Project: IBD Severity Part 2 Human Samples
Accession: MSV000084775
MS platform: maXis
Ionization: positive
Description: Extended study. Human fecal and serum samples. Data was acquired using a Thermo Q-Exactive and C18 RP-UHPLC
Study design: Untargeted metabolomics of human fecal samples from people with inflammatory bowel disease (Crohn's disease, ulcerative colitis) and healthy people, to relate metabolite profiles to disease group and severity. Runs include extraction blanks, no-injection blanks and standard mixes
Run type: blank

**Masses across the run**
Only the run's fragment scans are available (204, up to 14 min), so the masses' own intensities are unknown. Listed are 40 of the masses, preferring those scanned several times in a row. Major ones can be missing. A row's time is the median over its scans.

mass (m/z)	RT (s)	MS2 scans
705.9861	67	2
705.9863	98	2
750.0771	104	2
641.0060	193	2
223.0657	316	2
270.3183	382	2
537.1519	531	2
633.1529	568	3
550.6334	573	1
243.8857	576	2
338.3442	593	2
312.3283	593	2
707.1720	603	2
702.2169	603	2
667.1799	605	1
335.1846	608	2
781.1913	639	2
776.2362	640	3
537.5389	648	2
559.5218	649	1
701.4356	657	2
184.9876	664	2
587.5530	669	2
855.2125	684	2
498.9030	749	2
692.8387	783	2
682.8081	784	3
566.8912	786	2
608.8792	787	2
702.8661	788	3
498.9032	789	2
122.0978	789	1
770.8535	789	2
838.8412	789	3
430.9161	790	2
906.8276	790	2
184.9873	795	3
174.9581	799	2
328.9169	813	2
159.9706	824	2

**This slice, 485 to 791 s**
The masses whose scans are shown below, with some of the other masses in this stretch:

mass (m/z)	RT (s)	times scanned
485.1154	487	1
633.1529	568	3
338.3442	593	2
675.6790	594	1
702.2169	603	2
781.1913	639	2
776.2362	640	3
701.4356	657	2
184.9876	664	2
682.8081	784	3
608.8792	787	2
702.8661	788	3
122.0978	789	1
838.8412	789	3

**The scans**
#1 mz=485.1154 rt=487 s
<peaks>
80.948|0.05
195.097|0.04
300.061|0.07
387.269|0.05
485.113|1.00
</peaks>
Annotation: Composition C23H21F3N2NaO3S+; not identified further. This ion alone may not settle the call. (p = 0.90)

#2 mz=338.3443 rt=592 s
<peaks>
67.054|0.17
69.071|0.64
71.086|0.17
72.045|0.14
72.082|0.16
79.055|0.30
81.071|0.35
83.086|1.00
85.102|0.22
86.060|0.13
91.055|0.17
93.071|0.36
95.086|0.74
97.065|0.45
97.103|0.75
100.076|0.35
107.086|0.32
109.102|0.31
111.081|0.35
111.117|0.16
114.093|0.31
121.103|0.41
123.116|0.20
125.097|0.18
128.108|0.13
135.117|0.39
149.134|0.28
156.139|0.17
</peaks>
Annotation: Composition C22H44NO+; not identified further. Possibly formed in the source. (p = 1.00).
Annotated peaks:
67.054: C5H7+
69.071: C5H9+
71.086: C5H11+
72.045: C3H6NO+
72.082: C4H10N+
79.055: C6H7+
81.071: C6H9+
83.086: C6H11+
85.102: C6H13+
86.060: C4H8NO+
91.055: C7H7+
93.071: C7H9+
95.086: C7H11+
97.065: C6H9O+
100.076: C5H10NO+
107.086: C8H11+
109.102: C8H13+
111.081: C7H11O+
111.117: C8H15+
123.116: C9H15+
125.097: C8H13O+
128.108: C7H14NO+
135.117: C10H15+
156.139: C9H18NO+

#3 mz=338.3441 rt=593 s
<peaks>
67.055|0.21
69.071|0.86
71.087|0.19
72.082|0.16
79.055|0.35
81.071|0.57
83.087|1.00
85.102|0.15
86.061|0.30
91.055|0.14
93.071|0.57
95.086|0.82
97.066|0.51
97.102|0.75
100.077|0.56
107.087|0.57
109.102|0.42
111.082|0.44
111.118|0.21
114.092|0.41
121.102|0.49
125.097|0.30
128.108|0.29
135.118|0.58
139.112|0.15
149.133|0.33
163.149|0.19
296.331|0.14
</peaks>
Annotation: Composition C22H44NO+; not identified further. Possibly formed in the source. (p = 1.00).
Annotated peaks:
67.055: C5H7+
69.071: C5H9+
71.087: C5H11+
72.082: C4H10N+
79.055: C6H7+
81.071: C6H9+
83.087: C6H11+
85.102: C6H13+
86.061: C4H8NO+
91.055: C7H7+
93.071: C7H9+
95.086: C7H11+
97.066: C6H9O+
97.102: C7H13+
100.077: C5H10NO+
107.087: C8H11+
109.102: C8H13+
111.082: C7H11O+
111.118: C8H15+
114.092: C6H12NO+
121.102: C9H13+
125.097: C8H13O+
128.108: C7H14NO+
135.118: C10H15+
139.112: C9H15O+
149.133: C11H17+
163.149: C12H19+
296.331: C20H42N+ (C2H2O lost)

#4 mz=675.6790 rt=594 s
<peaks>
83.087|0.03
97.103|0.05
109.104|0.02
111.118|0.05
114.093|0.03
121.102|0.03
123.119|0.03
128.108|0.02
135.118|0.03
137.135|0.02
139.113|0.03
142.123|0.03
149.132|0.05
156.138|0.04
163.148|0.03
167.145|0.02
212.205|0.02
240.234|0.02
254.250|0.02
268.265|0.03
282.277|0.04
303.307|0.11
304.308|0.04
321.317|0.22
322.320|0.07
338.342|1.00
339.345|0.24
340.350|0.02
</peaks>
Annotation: Composition C44H87N2O2+; not identified further. (p = 0.97).
Annotated peaks:
149.132: C11H17+
282.277: C18H36NO+
321.317: C22H41O+
338.342: C22H44NO+

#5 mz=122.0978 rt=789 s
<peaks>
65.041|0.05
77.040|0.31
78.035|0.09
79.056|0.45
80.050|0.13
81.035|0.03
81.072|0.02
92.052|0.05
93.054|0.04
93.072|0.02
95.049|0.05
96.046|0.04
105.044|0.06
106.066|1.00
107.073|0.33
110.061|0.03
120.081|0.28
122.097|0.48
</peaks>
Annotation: C8H12N+; most likely C8H11N as [M+H]+. No structure assigned. (p = 0.95). Class: Pyridines and derivatives.
Annotated peaks:
78.035: C5H4N+ (C3H8 lost)
80.050: C5H6N+ (C3H6 lost)
106.066: C7H8N+ (CH4 lost)
122.097: precursor
Chance of each structure for C8H11N [M+H]+:
2,4,6-Trimethylpyridine, Cc1cc(C)nc(C)c1 28%
2,3,6-trimethylpyridine, Cc1ccc(C)c(C)n1 6%
2,3,5-Trimethylpyridine, Cc1cnc(C)c(C)c1 4%
other 62%

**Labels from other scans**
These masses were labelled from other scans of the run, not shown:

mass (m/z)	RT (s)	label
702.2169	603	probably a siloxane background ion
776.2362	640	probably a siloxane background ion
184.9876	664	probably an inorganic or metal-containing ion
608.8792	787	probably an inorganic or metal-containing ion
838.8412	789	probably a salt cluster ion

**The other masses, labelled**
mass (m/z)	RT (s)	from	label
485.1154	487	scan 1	probably C23H21F3N2NaO3S+
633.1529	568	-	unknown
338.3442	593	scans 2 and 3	C22H44NO+
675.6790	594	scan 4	C44H87N2O2+
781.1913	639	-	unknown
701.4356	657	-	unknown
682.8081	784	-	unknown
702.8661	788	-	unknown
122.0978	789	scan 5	probably C8H11N [M+H]+